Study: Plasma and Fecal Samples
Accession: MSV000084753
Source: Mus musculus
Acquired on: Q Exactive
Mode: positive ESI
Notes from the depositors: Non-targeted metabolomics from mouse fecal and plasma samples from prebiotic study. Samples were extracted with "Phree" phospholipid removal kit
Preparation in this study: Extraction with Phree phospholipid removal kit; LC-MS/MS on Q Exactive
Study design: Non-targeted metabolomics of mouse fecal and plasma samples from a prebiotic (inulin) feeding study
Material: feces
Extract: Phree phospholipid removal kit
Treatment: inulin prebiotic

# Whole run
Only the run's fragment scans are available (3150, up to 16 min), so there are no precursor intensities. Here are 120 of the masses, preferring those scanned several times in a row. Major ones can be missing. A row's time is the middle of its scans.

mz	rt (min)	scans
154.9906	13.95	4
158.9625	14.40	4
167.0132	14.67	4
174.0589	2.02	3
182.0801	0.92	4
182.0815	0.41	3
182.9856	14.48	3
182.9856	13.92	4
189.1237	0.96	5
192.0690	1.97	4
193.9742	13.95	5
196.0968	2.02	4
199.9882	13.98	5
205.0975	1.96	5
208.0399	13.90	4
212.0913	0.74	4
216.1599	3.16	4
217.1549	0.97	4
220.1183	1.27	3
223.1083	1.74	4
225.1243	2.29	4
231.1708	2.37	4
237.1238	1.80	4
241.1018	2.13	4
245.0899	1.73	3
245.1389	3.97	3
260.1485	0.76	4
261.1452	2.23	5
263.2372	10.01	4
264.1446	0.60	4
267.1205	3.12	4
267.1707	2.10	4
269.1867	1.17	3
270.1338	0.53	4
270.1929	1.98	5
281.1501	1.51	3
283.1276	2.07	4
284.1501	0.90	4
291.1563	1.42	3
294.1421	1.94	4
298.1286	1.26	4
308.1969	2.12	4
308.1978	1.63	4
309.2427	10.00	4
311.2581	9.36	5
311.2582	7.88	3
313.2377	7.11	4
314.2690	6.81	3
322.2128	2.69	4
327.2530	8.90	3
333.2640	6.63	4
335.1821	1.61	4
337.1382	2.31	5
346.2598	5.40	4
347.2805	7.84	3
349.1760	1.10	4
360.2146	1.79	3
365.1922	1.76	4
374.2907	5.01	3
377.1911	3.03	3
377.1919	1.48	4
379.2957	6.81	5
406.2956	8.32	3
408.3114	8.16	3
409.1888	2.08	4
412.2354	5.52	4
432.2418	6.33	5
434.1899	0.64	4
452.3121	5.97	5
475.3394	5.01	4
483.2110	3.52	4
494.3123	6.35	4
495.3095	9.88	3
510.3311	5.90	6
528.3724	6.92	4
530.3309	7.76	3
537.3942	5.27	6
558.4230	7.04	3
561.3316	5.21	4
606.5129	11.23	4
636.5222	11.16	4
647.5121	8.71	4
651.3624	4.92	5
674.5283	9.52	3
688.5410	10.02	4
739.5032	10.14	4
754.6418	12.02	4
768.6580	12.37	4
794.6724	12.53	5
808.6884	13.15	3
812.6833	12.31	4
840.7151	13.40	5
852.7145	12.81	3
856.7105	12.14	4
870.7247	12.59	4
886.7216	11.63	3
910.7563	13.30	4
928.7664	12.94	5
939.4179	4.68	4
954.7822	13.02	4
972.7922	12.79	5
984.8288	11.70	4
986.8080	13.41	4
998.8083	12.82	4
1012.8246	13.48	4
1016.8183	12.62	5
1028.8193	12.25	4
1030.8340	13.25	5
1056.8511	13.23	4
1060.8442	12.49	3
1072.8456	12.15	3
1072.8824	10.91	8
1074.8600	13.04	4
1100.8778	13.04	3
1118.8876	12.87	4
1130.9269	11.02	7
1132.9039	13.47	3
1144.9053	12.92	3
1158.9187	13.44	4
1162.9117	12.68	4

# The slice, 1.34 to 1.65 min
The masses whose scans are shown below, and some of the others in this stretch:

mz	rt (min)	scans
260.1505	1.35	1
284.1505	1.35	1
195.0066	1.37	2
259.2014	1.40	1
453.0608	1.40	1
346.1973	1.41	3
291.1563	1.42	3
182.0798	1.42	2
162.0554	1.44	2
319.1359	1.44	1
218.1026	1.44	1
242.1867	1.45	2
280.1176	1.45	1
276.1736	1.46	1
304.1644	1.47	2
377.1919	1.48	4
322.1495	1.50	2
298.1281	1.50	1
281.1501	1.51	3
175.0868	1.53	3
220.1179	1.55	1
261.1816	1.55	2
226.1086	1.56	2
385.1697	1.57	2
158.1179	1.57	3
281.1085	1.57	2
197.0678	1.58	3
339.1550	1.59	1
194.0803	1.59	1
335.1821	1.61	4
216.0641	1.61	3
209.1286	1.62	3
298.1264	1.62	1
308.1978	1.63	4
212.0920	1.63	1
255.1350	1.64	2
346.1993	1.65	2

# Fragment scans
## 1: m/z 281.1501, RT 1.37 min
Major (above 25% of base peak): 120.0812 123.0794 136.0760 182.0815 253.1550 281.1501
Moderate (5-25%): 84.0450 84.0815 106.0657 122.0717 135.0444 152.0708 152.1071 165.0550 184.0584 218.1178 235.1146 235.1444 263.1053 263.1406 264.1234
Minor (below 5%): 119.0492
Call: Ion C14H21N2O4+, likely [M+H]+ of C14H20N2O4; structure open. Likely class: Carboxylic acids and derivatives.
Peak formulas, by exact mass: m/z 281.1501 C14H21N2O4+ precursor | m/z 264.1234 C14H18NO4+ | m/z 263.1406 C14H19N2O3+ | m/z 253.1550 C13H21N2O3+ | m/z 235.1444 C13H19N2O2+ | m/z 218.1178 C13H16NO2+ | m/z 182.0815 C9H12NO3+ | m/z 165.0550 C9H9O3+ | m/z 152.1071 C9H14NO+ | m/z 152.0708 C8H10NO2+ | m/z 136.0760 C8H10NO+ | m/z 135.0444 C8H7O2+ | m/z 120.0812 C8H10N+ | m/z 119.0492 C8H7O+ | m/z 106.0657 C7H8N+ | m/z 84.0815 C5H10N+ | m/z 84.0450 C4H6NO+

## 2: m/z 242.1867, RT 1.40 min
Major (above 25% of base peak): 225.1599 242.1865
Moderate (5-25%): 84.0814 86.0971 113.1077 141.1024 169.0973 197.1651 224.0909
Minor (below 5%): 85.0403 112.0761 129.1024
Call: Ion C12H24N3O2+, likely [M+H]+ of C12H23N3O2; structure open.
Peak formulas, by exact mass: m/z 242.1865 C12H24N3O2+ precursor | m/z 225.1599 C12H21N2O2+ | m/z 197.1651 C11H21N2O+ | m/z 169.0973 C8H13N2O2+ | m/z 141.1024 C7H13N2O+ | m/z 129.1024 C6H13N2O+ | m/z 113.1077 C6H13N2+ | m/z 112.0761 C6H10NO+ | m/z 86.0971 C5H12N+ | m/z 85.0403 C3H5N2O+ | m/z 84.0814 C5H10N+
Possible structures for C12H23N3O2 [M+H]+ (probability): 3-(4-aminobutyl)-6-(2-methylpropyl)piperazine-2,5-dione, CC(C)CC1NC(=O)C(CCCCN)NC1=O: 0.40 | 3-(4-aminobutyl)-6-[(2S)-butan-2-yl]piperazine-2,5-dione, CCC(C)C1NC(=O)C(CCCCN)NC1=O (in silico): 0.10 | other: 0.50

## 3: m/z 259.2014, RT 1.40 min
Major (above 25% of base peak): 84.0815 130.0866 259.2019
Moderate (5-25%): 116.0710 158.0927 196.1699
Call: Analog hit: Lys-C4:0 | CCCC(=O)NC(CCCCN)C(=O)O | [M+H]+ | delta +42.0470 | +C3H6. Likely C13H26N2O3, observed as [M+H]+. The link is tentative.
Peak formulas, by exact mass: m/z 259.2019 C13H27N2O3+ precursor | m/z 196.1699 C12H22NO+ | m/z 130.0866 C6H12NO2+ | m/z 116.0710 C5H10NO2+ | m/z 84.0815 C5H10N+

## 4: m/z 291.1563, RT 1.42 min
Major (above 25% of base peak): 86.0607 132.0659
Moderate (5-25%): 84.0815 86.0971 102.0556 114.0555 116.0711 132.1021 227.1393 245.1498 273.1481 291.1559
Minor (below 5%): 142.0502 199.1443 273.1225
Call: Ion C12H23N2O6+, likely [M+H]+ of C12H22N2O6; structure open.
Peak formulas, by exact mass: m/z 291.1559 C12H23N2O6+ precursor | m/z 245.1498 C11H21N2O4+ | m/z 227.1393 C11H19N2O3+ | m/z 199.1443 C10H19N2O2+ | m/z 142.0502 C6H8NO3+ | m/z 132.1021 C6H14NO2+ | m/z 132.0659 C5H10NO3+ | m/z 116.0711 C5H10NO2+ | m/z 114.0555 C5H8NO2+ | m/z 102.0556 C4H8NO2+ | m/z 86.0971 C5H12N+ | m/z 86.0607 C4H8NO+ | m/z 84.0815 C5H10N+
Possible structures for C12H22N2O6 [M+H]+ (probability): CCC(C)C(NC(=O)CNC(C(=O)O)C(C)O)C(=O)O (in silico): 0.07 | CC(C)CC(NC(=O)CNC(C(=O)O)C(C)O)C(=O)O (in silico): 0.06 | other: 0.87

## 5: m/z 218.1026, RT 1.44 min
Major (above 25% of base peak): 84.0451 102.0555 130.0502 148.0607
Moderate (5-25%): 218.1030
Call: The ion is C9H16NO5+. Likely class: Carboxylic acids and derivatives.
Peak formulas, by exact mass: m/z 218.1030 C9H16NO5+ precursor | m/z 148.0607 C5H10NO4+ | m/z 130.0502 C5H8NO3+ | m/z 102.0555 C4H8NO2+ | m/z 84.0451 C4H6NO+

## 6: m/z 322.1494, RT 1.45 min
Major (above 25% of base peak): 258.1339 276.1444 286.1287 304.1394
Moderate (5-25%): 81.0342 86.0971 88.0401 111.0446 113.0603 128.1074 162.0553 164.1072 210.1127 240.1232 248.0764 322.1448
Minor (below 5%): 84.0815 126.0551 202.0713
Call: Ion C13H24NO8+, likely [M+H]+ of C13H23NO8; structure open.
Peak formulas, by exact mass: m/z 304.1394 C13H22NO7+ | m/z 286.1287 C13H20NO6+ | m/z 276.1444 C12H22NO6+ | m/z 258.1339 C12H20NO5+ | m/z 248.0764 C9H14NO7+ | m/z 240.1232 C12H18NO4+ | m/z 210.1127 C11H16NO3+ | m/z 202.0713 C8H12NO5+ | m/z 164.1072 C10H14NO+ | m/z 162.0553 C9H8NO2+ | m/z 128.1074 C7H14NO+ | m/z 126.0551 C6H8NO2+ | m/z 113.0603 C6H9O2+ | m/z 111.0446 C6H7O2+ | m/z 88.0401 C3H6NO2+ | m/z 86.0971 C5H12N+ | m/z 84.0815 C5H10N+ | m/z 81.0342 C5H5O+

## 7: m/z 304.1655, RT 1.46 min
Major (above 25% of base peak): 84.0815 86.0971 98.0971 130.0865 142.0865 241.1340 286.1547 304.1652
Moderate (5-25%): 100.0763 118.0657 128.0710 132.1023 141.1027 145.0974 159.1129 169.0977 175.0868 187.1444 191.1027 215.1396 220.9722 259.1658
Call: Ion C16H22N3O3+, likely [M+H]+ of C16H21N3O3; structure open. Likely class: Carboxylic acids and derivatives.
Peak formulas, by exact mass: m/z 304.1652 C16H22N3O3+ precursor | m/z 286.1547 C16H20N3O2+ | m/z 241.1340 C15H17N2O+ | m/z 215.1396 C10H19N2O3+ | m/z 175.0868 C10H11N2O+ | m/z 169.0977 C8H13N2O2+ | m/z 159.1129 C7H15N2O2+ | m/z 145.0974 C6H13N2O2+ | m/z 142.0865 C7H12NO2+ | m/z 141.1027 C7H13N2O+ | m/z 132.1023 C6H14NO2+ | m/z 130.0865 C6H12NO2+ | m/z 128.0710 C6H10NO2+ | m/z 118.0657 C8H8N+ | m/z 100.0763 C5H10NO+ | m/z 98.0971 C6H12N+ | m/z 86.0971 C5H12N+ | m/z 84.0815 C5H10N+
Possible structures for C16H21N3O3 [M+H]+ (probability): NC(CCCCNCC(=O)c1c[nH]c2ccccc12)C(=O)O (in silico): 0.16 | other: 0.84

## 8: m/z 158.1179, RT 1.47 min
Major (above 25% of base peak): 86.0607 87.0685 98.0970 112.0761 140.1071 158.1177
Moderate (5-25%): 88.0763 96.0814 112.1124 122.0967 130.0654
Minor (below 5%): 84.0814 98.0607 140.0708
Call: Ion C8H16NO2+, likely [M+H]+ of C8H15NO2; structure open.
Peak formulas, by exact mass: m/z 158.1177 C8H16NO2+ precursor | m/z 140.1071 C8H14NO+ | m/z 122.0967 C8H12N+ | m/z 112.1124 C7H14N+ | m/z 112.0761 C6H10NO+ | m/z 98.0970 C6H12N+ | m/z 98.0607 C5H8NO+ | m/z 96.0814 C6H10N+ | m/z 88.0763 C4H10NO+ | m/z 86.0607 C4H8NO+ | m/z 84.0814 C5H10N+

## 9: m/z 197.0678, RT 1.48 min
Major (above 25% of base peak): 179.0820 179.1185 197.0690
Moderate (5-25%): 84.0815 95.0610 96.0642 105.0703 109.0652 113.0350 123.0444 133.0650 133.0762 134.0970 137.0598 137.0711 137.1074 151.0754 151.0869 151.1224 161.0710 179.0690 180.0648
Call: Low-mass fragments fit 133.0762 C8H9N2+, 123.0444 C7H7O2+, 113.0350 C4H5N2O2+, 105.0703 C8H9+, 95.0610 C5H7N2+, 84.0815 C5H10N+. Possible markers: 84.0815 (lysine or pipecolate immonium). No formula scored well. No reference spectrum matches.

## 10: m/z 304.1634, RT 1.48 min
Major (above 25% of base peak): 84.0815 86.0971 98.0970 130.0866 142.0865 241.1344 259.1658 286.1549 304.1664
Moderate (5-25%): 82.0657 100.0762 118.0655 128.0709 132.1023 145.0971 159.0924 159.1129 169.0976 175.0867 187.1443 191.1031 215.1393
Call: Low-mass fragments fit 145.0971 C6H13N2O2+, 132.1023 C6H14NO2+, 130.0866 C6H12NO2+, 118.0655 C8H8N+, 100.0762 C5H10NO+, 98.0970 C6H12N+, 86.0971 C5H12N+, 84.0815 C5H10N+, 82.0657 C5H8N+. Possible markers: 86.0971 (leucine or isoleucine immonium), 84.0815 (lysine or pipecolate immonium). No formula scored well. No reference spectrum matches.

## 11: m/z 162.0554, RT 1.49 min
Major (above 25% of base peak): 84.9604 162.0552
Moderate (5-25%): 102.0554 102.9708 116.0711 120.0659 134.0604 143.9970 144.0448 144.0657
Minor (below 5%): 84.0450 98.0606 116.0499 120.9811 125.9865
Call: Ion C9H8NO2+, likely [M+H]+ of C9H7NO2; structure open.

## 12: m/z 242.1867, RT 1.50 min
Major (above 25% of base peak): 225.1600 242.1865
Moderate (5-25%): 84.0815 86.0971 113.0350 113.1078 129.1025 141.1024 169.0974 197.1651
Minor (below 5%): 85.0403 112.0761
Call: Ion C12H24N3O2+, likely [M+H]+ of C12H23N3O2; structure open.
Peak formulas, by exact mass: m/z 242.1865 C12H24N3O2+ precursor | m/z 225.1600 C12H21N2O2+ | m/z 197.1651 C11H21N2O+ | m/z 169.0974 C8H13N2O2+ | m/z 141.1024 C7H13N2O+ | m/z 129.1025 C6H13N2O+ | m/z 113.1078 C6H13N2+ | m/z 113.0350 C4H5N2O2+ | m/z 112.0761 C6H10NO+ | m/z 86.0971 C5H12N+ | m/z 85.0403 C3H5N2O+ | m/z 84.0815 C5H10N+
Possible structures for C12H23N3O2 [M+H]+ (probability): 3-(4-aminobutyl)-6-(2-methylpropyl)piperazine-2,5-dione, CC(C)CC1NC(=O)C(CCCCN)NC1=O: 0.40 | 3-(4-aminobutyl)-6-[(2S)-butan-2-yl]piperazine-2,5-dione, CCC(C)C1NC(=O)C(CCCCN)NC1=O (in silico): 0.10 | other: 0.50

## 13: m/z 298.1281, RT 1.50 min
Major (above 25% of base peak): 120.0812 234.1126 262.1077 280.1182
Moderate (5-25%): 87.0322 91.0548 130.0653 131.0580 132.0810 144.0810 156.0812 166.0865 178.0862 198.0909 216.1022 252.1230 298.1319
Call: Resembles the [M+H]+ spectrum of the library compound (O=CC(NC(Cc1ccccc1)C(=O)O)C(O)C(O)C(O)CO, m/z 328.1391); the precursor differs by -CH2O. Likely C14H19NO6, observed as [M+H]+. The formula is firmer than the structure.
Peak formulas, by exact mass: m/z 298.1319 C14H20NO6+ precursor | m/z 280.1182 C14H18NO5+ | m/z 262.1077 C14H16NO4+ | m/z 252.1230 C13H18NO4+ | m/z 234.1126 C13H16NO3+ | m/z 216.1022 C13H14NO2+ | m/z 198.0909 C13H12NO+ | m/z 178.0862 C10H12NO2+ | m/z 166.0865 C9H12NO2+ | m/z 156.0812 C11H10N+ | m/z 144.0810 C10H10N+ | m/z 132.0810 C9H10N+ | m/z 130.0653 C9H8N+ | m/z 120.0812 C8H10N+ | m/z 91.0548 C7H7+

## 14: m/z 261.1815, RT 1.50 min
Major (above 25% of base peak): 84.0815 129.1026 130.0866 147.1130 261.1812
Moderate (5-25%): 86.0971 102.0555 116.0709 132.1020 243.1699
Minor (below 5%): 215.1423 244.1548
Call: Level 3: related to the [M+H]+ ion of Lys-C4:0, CCCC(=O)NC(CCCCN)C(=O)O, with +C2H4O (+44.0262 Da). Ion C12H25N2O4+, neutral C12H24N2O4. The scaffold is a hypothesis.
Peak formulas, by exact mass: m/z 261.1812 C12H25N2O4+ precursor | m/z 244.1548 C12H22NO4+ | m/z 243.1699 C12H23N2O3+ | m/z 147.1130 C6H15N2O2+ | m/z 132.1020 C6H14NO2+ | m/z 130.0866 C6H12NO2+ | m/z 129.1026 C6H13N2O+ | m/z 116.0709 C5H10NO2+ | m/z 86.0971 C5H12N+ | m/z 84.0815 C5H10N+

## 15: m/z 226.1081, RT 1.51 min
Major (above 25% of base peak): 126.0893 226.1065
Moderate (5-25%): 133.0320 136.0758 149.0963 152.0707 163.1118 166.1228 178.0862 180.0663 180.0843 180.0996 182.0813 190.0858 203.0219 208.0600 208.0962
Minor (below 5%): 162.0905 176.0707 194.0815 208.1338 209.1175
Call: Precursor loses CH4O to 194.0815, C2H6O to 180.0663. No formula scored well. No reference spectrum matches.

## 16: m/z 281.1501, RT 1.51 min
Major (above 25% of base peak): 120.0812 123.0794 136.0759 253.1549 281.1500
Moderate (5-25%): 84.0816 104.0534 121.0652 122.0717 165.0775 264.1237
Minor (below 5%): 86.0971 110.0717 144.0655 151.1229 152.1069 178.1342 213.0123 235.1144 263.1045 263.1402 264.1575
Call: Ion C14H21N2O4+, likely [M+H]+ of C14H20N2O4; structure open.
Peak formulas, by exact mass: m/z 281.1500 C14H21N2O4+ precursor | m/z 264.1237 C14H18NO4+ | m/z 263.1402 C14H19N2O3+ | m/z 253.1549 C13H21N2O3+ | m/z 152.1069 C9H14NO+ | m/z 151.1229 C9H15N2+ | m/z 144.0655 C6H10NO3+ | m/z 136.0759 C8H10NO+ | m/z 121.0652 C8H9O+ | m/z 120.0812 C8H10N+ | m/z 86.0971 C5H12N+ | m/z 84.0816 C5H10N+
Possible structures for C14H20N2O4 [M+H]+ (probability): 2-(5-aminopentanoylamino)-3-(4-hydroxyphenyl)propanoic acid, NCCCCC(=O)NC(Cc1ccc(O)cc1)C(=O)O: 0.11 | 6-amino-2-[[carboxy(phenyl)methyl]amino]hexanoic acid, NCCCCC(NC(C(=O)O)c1ccccc1)C(=O)O: 0.07 | other: 0.82

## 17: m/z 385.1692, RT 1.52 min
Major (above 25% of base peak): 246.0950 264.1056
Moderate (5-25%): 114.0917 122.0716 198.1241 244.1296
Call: Low-mass fragments fit 114.0917 C6H12NO+. Candidate ion formulas, none certain: C20H25N4O2S+ 0.48. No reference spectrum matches.

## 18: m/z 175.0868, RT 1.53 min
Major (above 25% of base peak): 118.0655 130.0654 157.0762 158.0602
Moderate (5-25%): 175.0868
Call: The ion is C10H11N2O+.
Peak formulas, by exact mass: m/z 175.0868 C10H11N2O+ precursor | m/z 158.0602 C10H8NO+ | m/z 157.0762 C10H9N2+ | m/z 130.0654 C9H8N+ | m/z 118.0655 C8H8N+

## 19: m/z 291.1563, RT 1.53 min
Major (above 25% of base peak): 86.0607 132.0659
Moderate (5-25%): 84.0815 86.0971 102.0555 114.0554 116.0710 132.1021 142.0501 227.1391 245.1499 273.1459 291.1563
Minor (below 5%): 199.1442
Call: Ion C12H23N2O6+, likely [M+H]+ of C12H22N2O6; structure open. Likely class: Carboxylic acids and derivatives.
Peak formulas, by exact mass: m/z 291.1563 C12H23N2O6+ precursor | m/z 273.1459 C12H21N2O5+ | m/z 245.1499 C11H21N2O4+ | m/z 227.1391 C11H19N2O3+ | m/z 199.1442 C10H19N2O2+ | m/z 142.0501 C6H8NO3+ | m/z 132.1021 C6H14NO2+ | m/z 132.0659 C5H10NO3+ | m/z 116.0710 C5H10NO2+ | m/z 114.0554 C5H8NO2+ | m/z 102.0555 C4H8NO2+ | m/z 86.0971 C5H12N+ | m/z 86.0607 C4H8NO+ | m/z 84.0815 C5H10N+
Possible structures for C12H22N2O6 [M+H]+ (probability): CCC(C)C(NC(=O)CNC(C(=O)O)C(C)O)C(=O)O (in silico): 0.07 | CC(C)CC(NC(=O)CNC(C(=O)O)C(C)O)C(=O)O (in silico): 0.06 | other: 0.87

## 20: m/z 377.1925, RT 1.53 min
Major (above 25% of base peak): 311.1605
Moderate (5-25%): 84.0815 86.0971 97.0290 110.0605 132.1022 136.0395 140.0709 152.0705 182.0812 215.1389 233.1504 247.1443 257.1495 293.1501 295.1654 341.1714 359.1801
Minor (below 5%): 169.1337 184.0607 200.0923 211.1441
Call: Tentative composition C16H29N2O8+. Likely class: Carboxylic acids and derivatives.
Peak formulas, by exact mass: m/z 341.1714 C16H25N2O6+ | m/z 311.1605 C15H23N2O5+ | m/z 295.1654 C15H23N2O4+ | m/z 293.1501 C15H21N2O4+ | m/z 257.1495 C12H21N2O4+ | m/z 247.1443 C14H19N2O2+ | m/z 233.1504 C10H21N2O4+ | m/z 215.1389 C10H19N2O3+ | m/z 211.1441 C11H19N2O2+ | m/z 200.0923 C9H14NO4+ | m/z 184.0607 C8H10NO4+ | m/z 182.0812 C9H12NO3+ | m/z 169.1337 C9H17N2O+ | m/z 152.0705 C8H10NO2+ | m/z 140.0709 C7H10NO2+ | m/z 136.0395 C7H6NO2+ | m/z 132.1022 C6H14NO2+ | m/z 110.0605 C6H8NO+ | m/z 97.0290 C5H5O2+ | m/z 86.0971 C5H12N+ | m/z 84.0815 C5H10N+

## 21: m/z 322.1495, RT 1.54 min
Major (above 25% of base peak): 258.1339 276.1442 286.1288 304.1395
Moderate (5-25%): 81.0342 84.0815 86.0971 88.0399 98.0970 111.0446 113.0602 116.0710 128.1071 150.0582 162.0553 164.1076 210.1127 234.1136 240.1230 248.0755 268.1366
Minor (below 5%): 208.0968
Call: Ion C13H24NO8+, likely [M+H]+ of C13H23NO8; structure open.
Peak formulas, by exact mass: m/z 304.1395 C13H22NO7+ | m/z 286.1288 C13H20NO6+ | m/z 276.1442 C12H22NO6+ | m/z 258.1339 C12H20NO5+ | m/z 240.1230 C12H18NO4+ | m/z 210.1127 C11H16NO3+ | m/z 208.0968 C11H14NO3+ | m/z 164.1076 C10H14NO+ | m/z 162.0553 C9H8NO2+ | m/z 128.1071 C7H14NO+ | m/z 116.0710 C5H10NO2+ | m/z 113.0602 C6H9O2+ | m/z 111.0446 C6H7O2+ | m/z 98.0970 C6H12N+ | m/z 88.0399 C3H6NO2+ | m/z 86.0971 C5H12N+ | m/z 84.0815 C5H10N+ | m/z 81.0342 C5H5O+

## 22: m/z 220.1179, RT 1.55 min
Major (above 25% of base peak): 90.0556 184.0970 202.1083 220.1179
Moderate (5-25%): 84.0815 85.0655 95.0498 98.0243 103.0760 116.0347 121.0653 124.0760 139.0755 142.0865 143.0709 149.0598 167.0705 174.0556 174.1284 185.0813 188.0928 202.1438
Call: The ion is C9H18NO5+.
Peak formulas, by exact mass: m/z 220.1179 C9H18NO5+ precursor | m/z 202.1083 C9H16NO4+ | m/z 188.0928 C8H14NO4+ | m/z 185.0813 C9H13O4+ | m/z 184.0970 C9H14NO3+ | m/z 167.0705 C9H11O3+ | m/z 149.0598 C9H9O2+ | m/z 143.0709 C7H11O3+ | m/z 142.0865 C7H12NO2+ | m/z 139.0755 C8H11O2+ | m/z 124.0760 C7H10NO+ | m/z 121.0653 C8H9O+ | m/z 116.0347 C4H6NO3+ | m/z 103.0760 C5H11O2+ | m/z 98.0243 C4H4NO2+ | m/z 95.0498 C6H7O+ | m/z 90.0556 C3H8NO2+ | m/z 85.0655 C5H9O+ | m/z 84.0815 C5H10N+

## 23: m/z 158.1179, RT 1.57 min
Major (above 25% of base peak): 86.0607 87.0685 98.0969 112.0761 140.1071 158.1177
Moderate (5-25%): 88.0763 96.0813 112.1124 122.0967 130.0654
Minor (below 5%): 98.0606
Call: Ion C8H16NO2+, likely [M+H]+ of C8H15NO2; structure open.
Peak formulas, by exact mass: m/z 158.1177 C8H16NO2+ precursor | m/z 140.1071 C8H14NO+ | m/z 122.0967 C8H12N+ | m/z 112.1124 C7H14N+ | m/z 112.0761 C6H10NO+ | m/z 98.0969 C6H12N+ | m/z 98.0606 C5H8NO+ | m/z 96.0813 C6H10N+ | m/z 88.0763 C4H10NO+ | m/z 86.0607 C4H8NO+

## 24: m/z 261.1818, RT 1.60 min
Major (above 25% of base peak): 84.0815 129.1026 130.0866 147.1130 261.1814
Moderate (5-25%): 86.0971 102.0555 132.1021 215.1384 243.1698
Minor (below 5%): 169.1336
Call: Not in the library, but it fragments like Lys-C4:0 (CCCC(=O)NC(CCCCN)C(=O)O) offset by +44.0262 = +C2H4O. Likely C12H24N2O4, observed as [M+H]+. The formula is firmer than the structure.
Peak formulas, by exact mass: m/z 261.1814 C12H25N2O4+ precursor | m/z 243.1698 C12H23N2O3+ | m/z 147.1130 C6H15N2O2+ | m/z 132.1021 C6H14NO2+ | m/z 130.0866 C6H12NO2+ | m/z 129.1026 C6H13N2O+ | m/z 86.0971 C5H12N+ | m/z 84.0815 C5H10N+

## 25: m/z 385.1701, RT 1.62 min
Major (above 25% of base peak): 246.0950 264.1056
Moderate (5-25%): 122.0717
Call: Candidate ion formulas, none certain: C20H25N4O2S+ 0.58. If right, neutral C20H24N4O2S, [M+H]+. Under C20H25N4O2S+: assigned product ions: 264.1056 C14H18NO2S+, 246.0950 C14H16NOS+, 122.0717 C6H8N3+. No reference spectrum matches.

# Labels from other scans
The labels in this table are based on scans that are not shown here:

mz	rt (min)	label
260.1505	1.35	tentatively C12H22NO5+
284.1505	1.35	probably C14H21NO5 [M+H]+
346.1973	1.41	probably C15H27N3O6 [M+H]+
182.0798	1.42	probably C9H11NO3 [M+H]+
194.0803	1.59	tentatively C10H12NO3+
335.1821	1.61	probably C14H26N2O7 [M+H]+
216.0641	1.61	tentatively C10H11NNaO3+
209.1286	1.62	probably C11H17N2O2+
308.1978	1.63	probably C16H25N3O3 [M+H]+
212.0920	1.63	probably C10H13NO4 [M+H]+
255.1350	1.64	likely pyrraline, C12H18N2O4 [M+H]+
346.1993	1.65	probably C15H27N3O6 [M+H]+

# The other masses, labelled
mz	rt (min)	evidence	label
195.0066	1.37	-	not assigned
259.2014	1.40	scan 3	probably C13H26N2O3 [M+H]+
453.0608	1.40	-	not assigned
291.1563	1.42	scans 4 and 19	probably C12H22N2O6 [M+H]+
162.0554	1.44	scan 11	probably C9H7NO2 [M+H]+
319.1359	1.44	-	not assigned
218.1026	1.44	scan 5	C9H16NO5+
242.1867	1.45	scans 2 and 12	probably C12H23N3O2 [M+H]+
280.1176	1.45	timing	probably [M+H-H2O]+ of the molecule that gives 298.1281 (C14H19NO6)
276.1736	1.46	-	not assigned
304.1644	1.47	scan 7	probably C16H21N3O3 [M+H]+
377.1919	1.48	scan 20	tentatively C16H29N2O8+
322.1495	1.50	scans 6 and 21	probably C13H23NO8 [M+H]+
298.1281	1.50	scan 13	probably C14H19NO6 [M+H]+
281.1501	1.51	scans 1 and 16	probably C14H20N2O4 [M+H]+
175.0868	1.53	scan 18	C10H11N2O+
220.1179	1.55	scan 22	C9H18NO5+
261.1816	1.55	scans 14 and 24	probably C12H24N2O4 [M+H]+
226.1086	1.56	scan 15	not assigned
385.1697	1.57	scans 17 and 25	not assigned
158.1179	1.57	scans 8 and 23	probably C8H15NO2 [M+H]+
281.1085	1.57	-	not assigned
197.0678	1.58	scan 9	not assigned
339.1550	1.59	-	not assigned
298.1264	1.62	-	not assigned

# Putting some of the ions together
- At 1.50 min, 2 masses probably come from one molecule, C14H19NO6: 298.1281 [M+H]+ and 280.1176 [M+H-H2O]+.